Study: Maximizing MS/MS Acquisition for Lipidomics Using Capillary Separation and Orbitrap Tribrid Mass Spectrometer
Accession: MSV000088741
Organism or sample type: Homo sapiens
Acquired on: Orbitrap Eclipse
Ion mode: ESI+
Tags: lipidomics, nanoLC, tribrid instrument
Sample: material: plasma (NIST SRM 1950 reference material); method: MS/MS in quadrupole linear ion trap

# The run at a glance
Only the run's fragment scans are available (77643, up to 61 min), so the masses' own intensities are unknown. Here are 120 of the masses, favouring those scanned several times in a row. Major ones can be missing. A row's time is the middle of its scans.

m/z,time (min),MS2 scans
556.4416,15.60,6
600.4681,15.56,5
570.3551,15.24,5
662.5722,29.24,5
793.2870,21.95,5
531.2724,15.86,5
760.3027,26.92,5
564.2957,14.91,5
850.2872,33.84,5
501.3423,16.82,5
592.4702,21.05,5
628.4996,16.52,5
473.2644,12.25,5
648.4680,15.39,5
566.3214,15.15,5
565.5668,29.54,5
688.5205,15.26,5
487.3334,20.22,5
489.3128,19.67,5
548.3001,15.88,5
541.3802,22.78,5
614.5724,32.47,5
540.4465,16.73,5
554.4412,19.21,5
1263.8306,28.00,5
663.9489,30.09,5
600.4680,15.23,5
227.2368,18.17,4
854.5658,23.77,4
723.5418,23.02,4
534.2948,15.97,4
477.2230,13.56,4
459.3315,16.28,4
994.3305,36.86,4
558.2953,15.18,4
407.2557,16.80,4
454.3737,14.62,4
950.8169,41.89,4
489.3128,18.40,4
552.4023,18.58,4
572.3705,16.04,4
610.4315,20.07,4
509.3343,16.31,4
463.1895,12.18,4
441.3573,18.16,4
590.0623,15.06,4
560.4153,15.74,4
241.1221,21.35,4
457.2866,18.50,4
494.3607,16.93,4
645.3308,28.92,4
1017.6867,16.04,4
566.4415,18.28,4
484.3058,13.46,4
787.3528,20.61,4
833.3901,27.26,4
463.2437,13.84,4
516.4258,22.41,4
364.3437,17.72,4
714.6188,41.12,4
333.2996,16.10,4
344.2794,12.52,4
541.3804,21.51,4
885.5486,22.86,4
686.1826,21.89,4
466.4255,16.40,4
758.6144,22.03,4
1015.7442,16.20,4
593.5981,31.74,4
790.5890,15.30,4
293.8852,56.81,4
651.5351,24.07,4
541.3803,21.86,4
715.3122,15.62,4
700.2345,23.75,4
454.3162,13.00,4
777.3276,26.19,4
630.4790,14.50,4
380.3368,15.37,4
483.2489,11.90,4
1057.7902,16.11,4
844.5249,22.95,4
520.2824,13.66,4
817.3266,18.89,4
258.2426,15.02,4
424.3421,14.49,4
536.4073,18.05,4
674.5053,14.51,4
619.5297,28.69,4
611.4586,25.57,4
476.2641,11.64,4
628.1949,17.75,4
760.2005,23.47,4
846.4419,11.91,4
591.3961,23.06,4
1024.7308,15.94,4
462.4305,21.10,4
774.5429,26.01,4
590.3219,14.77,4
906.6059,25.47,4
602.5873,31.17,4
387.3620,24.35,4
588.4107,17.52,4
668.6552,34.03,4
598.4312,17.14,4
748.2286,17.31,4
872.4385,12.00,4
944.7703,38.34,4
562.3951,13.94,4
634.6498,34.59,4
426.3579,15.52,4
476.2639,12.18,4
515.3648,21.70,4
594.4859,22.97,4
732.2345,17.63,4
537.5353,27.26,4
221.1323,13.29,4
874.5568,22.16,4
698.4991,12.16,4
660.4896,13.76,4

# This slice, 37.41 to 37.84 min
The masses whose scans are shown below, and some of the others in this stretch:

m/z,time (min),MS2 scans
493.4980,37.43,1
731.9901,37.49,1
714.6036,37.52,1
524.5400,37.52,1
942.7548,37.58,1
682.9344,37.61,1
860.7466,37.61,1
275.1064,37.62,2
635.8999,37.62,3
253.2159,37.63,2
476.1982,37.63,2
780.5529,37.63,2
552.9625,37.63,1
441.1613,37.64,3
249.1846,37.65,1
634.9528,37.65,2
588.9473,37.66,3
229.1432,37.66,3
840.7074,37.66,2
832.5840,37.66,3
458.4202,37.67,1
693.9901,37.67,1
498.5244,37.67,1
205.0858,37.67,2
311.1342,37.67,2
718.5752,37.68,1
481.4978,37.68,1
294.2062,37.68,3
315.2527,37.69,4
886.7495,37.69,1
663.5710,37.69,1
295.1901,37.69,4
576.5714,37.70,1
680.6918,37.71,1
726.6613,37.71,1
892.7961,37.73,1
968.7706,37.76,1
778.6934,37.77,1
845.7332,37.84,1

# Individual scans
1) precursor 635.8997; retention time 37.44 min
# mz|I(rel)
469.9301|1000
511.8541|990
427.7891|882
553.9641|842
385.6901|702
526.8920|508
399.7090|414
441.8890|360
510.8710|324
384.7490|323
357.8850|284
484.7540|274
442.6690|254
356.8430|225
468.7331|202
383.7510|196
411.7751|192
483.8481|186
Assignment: Reads as inorganic or metal-containing ion. Confidence 0.65.

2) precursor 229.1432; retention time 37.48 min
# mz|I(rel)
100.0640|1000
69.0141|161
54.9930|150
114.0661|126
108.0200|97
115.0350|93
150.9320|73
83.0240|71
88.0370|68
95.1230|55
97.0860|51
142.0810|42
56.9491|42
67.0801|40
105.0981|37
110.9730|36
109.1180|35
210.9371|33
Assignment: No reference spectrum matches. Formula: undetermined.

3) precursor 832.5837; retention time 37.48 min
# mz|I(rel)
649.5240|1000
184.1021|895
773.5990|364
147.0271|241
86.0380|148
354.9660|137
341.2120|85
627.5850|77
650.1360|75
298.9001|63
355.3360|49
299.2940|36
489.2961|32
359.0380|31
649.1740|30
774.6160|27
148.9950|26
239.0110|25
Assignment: Ion formula C46H84NNaO8P+; adduct and structure open. A better scan would help confirm this.

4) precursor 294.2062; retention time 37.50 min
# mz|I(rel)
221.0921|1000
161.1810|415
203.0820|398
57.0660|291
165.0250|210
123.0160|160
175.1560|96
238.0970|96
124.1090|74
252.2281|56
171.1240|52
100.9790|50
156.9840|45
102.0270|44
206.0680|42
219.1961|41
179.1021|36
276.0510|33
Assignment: Tentative composition C17H28NO3+. Much of the strong signal is not assigned to this ion.

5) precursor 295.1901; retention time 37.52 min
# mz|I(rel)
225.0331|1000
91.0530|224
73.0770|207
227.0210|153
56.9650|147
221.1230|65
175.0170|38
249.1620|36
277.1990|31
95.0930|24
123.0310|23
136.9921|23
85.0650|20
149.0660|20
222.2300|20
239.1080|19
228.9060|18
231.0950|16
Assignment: Reads as siloxane background ion. A better scan would help confirm this. Confidence 0.93.

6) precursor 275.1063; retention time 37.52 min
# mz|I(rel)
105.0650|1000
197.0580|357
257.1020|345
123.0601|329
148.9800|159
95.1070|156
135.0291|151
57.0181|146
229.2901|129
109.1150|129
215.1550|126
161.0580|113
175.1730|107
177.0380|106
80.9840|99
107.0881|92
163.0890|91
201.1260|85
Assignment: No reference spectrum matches. Formula: undetermined. Precursor loses C6H6 to 197.0580.

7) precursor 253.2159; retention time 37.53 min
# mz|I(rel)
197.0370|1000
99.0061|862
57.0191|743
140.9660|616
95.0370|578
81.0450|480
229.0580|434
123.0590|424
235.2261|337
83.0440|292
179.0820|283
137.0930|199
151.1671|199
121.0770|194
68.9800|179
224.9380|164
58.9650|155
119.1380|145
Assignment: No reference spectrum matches. Formula: undetermined.

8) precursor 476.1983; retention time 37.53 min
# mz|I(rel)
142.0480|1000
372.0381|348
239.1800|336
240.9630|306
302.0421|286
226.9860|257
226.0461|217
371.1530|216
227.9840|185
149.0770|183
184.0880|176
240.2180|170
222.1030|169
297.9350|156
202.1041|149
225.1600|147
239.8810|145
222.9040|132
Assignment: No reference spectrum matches. Formula: undetermined.

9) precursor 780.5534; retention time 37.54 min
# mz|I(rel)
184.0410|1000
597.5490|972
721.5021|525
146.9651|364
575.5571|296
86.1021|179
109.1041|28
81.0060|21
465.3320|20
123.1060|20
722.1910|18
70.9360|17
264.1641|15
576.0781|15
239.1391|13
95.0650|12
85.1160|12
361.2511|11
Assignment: Likely the lipid PC 34:2 (C42H80NO8P, [M+Na]+). This ion alone may not settle the call. Confidence 0.72.
Fragment ions: 721.5021 = C39H73NNaO7P+•

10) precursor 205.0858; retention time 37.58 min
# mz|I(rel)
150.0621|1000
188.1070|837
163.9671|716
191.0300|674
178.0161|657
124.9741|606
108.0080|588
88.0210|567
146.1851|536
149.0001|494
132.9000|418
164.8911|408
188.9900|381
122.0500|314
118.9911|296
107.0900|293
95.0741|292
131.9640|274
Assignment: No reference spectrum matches. Formula: undetermined.

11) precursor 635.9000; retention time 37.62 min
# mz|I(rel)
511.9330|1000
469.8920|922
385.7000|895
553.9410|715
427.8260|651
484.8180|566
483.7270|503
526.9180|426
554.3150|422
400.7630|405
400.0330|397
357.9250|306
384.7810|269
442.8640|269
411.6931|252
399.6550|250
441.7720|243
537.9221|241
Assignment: Reads as inorganic or metal-containing ion. Confidence 0.65.

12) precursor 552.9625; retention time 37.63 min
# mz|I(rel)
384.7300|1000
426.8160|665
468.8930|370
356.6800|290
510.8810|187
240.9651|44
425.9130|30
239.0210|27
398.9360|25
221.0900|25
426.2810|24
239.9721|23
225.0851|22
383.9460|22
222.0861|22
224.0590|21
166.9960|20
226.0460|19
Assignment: Reads as inorganic or metal-containing ion. Confidence 0.65.

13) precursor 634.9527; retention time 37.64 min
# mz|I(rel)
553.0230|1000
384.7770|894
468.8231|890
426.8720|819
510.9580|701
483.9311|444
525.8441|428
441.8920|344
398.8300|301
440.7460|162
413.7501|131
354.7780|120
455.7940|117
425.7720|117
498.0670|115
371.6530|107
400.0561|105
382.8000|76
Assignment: Reads as inorganic or metal-containing ion. Confidence 0.65.

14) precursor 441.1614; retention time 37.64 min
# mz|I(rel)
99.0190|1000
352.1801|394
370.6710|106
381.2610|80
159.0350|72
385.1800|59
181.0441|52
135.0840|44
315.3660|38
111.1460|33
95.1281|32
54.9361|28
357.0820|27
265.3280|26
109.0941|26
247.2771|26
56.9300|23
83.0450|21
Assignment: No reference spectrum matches. Tentative formulas, best first: C21H30ClN2O4S+ 0.08.

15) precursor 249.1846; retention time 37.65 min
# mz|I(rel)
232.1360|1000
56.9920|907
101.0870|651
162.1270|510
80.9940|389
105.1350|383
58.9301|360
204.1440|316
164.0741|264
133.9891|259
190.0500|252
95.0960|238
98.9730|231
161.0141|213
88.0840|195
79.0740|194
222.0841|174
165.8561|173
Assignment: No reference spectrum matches. Formula: undetermined.

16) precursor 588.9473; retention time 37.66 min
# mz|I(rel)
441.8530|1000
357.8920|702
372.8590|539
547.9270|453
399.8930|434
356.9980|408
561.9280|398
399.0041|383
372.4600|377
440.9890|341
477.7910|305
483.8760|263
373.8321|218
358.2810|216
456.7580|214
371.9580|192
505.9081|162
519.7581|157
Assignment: Reads as inorganic or metal-containing ion. Confidence 0.65.

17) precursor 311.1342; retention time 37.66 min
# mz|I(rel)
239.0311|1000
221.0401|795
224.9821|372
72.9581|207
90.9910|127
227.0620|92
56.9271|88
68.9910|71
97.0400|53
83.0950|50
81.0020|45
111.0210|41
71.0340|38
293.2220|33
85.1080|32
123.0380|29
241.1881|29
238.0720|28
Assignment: Reads as siloxane background ion. A better scan would help confirm this. Confidence 0.93.

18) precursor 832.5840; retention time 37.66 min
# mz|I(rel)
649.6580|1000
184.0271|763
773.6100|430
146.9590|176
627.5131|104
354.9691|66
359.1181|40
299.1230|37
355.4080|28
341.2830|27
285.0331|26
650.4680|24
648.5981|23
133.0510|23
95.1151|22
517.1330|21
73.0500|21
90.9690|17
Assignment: Tentative composition C46H84NNaO8P+. A better scan would help confirm this.

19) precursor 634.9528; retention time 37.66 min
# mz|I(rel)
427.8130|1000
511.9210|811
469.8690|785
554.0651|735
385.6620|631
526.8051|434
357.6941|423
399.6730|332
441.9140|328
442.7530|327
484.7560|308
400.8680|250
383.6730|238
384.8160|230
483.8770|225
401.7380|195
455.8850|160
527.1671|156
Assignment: Reads as inorganic or metal-containing ion. Confidence 0.65.

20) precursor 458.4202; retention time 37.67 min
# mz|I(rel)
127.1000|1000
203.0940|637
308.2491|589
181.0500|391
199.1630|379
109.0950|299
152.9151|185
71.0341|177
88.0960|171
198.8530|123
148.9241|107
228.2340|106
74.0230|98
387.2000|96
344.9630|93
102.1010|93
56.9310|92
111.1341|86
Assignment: Tentative composition C27H56NO4+.

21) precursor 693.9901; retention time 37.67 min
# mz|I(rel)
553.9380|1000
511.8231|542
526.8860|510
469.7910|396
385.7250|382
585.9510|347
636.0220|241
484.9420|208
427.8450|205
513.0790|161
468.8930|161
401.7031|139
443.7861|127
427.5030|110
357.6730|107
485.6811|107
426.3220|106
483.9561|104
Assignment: Reads as inorganic or metal-containing ion. Confidence 0.65.

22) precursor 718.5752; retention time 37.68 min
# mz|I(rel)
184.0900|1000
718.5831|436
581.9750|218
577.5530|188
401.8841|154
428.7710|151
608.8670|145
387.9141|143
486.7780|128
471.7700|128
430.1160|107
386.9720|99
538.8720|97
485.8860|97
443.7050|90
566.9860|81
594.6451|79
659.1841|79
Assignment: Tentative composition C40H81NO7P+.

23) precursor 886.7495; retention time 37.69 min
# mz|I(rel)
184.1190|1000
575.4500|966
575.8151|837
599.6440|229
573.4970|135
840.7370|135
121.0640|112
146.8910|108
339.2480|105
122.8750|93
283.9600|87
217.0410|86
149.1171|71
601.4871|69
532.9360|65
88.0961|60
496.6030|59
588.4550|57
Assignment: Tentative composition C55H100NO7+. This ion alone may not settle the call. Much of the strong signal is not assigned to this ion.

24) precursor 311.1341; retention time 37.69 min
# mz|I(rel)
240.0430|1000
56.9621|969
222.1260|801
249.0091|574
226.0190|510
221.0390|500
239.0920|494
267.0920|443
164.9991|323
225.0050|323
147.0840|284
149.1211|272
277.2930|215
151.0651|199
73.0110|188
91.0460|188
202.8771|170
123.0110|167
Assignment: Reads as siloxane background ion. A better scan would help confirm this. Confidence 0.93.

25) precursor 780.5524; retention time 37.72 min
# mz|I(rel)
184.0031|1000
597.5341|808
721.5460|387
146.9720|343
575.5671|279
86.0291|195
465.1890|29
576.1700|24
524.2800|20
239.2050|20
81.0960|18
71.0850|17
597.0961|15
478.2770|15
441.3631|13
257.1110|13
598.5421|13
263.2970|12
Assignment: Likely formula C42H80NO8P ([M+Na]+, ion C42H80NNaO8P+). Confidence 0.88. Class: Glycerophospholipids. A better scan would help confirm this.
Fragment ions: 146.9720 = C3H2NO4P+•

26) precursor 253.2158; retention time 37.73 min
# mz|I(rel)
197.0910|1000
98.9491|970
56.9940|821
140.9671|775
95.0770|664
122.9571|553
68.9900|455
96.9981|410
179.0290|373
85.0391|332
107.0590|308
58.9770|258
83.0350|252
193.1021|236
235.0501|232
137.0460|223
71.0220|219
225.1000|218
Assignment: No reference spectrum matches. Formula: undetermined.

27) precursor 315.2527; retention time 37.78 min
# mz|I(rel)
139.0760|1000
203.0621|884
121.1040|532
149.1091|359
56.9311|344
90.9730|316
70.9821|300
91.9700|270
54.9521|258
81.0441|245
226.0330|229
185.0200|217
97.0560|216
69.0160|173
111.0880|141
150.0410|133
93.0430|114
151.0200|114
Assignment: Tentative composition C18H35O4+. Much of the strong signal is not assigned to this ion.

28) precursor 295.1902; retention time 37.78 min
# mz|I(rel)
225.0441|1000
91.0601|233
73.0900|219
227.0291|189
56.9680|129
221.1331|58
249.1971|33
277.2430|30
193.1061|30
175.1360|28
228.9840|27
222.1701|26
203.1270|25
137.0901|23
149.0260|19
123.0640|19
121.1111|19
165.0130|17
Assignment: Reads as siloxane background ion. A better scan would help confirm this. Confidence 0.93.

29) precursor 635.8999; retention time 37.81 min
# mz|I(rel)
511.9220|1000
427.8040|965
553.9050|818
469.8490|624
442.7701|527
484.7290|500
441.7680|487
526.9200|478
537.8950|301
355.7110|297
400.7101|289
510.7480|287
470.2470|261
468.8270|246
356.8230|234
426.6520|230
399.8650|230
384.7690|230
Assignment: Reads as inorganic or metal-containing ion. Confidence 0.65.

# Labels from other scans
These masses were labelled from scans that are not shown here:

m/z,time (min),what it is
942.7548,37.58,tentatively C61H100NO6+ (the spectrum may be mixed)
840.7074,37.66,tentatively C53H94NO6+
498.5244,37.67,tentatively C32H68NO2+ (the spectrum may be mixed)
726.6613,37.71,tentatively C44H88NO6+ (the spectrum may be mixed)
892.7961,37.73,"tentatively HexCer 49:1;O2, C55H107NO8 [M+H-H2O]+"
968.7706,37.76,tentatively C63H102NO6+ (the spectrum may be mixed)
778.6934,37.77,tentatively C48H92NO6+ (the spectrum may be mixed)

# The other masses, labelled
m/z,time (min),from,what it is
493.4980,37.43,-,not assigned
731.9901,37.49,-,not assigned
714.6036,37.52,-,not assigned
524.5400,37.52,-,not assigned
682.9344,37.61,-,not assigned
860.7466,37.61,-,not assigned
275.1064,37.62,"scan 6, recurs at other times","not assigned (perhaps background, or a peak's tail)"
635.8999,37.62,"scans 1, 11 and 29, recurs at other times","probably an inorganic or metal-containing ion (perhaps background, or a peak's tail)"
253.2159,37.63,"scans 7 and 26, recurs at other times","not assigned (perhaps background, or a peak's tail)"
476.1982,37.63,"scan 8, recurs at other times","not assigned (perhaps background, or a peak's tail)"
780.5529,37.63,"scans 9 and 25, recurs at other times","likely PC 34:2, C42H80NO8P [M+Na]+ (perhaps background, or a peak's tail)"
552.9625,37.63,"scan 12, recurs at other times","probably an inorganic or metal-containing ion (perhaps background, or a peak's tail)"
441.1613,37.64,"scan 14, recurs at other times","not assigned (perhaps background, or a peak's tail)"
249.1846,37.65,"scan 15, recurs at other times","not assigned (perhaps background, or a peak's tail)"
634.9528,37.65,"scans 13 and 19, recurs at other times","probably an inorganic or metal-containing ion (perhaps background, or a peak's tail)"
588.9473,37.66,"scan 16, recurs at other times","probably an inorganic or metal-containing ion (perhaps background, or a peak's tail)"
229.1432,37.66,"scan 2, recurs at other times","not assigned (perhaps background, or a peak's tail)"
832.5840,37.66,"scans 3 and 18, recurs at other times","probably C46H84NNaO8P+ (perhaps background, or a peak's tail)"
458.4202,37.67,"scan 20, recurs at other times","tentatively C27H56NO4+ (perhaps background, or a peak's tail)"
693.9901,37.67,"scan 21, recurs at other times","probably an inorganic or metal-containing ion (perhaps background, or a peak's tail)"
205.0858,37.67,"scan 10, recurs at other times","not assigned (perhaps background, or a peak's tail)"
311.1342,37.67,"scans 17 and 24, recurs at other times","probably a siloxane background ion (perhaps background, or a peak's tail)"
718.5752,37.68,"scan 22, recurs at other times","tentatively C40H81NO7P+ (perhaps background, or a peak's tail)"
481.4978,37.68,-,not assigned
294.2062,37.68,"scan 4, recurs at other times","tentatively C17H28NO3+ (the spectrum may be mixed) (perhaps background, or a peak's tail)"
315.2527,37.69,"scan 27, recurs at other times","tentatively C18H35O4+ (the spectrum may be mixed) (perhaps background, or a peak's tail)"
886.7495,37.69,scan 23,tentatively C55H100NO7+ (the spectrum may be mixed)
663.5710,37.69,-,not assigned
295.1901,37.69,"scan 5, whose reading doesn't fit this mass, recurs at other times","not assigned (perhaps background, or a peak's tail)"
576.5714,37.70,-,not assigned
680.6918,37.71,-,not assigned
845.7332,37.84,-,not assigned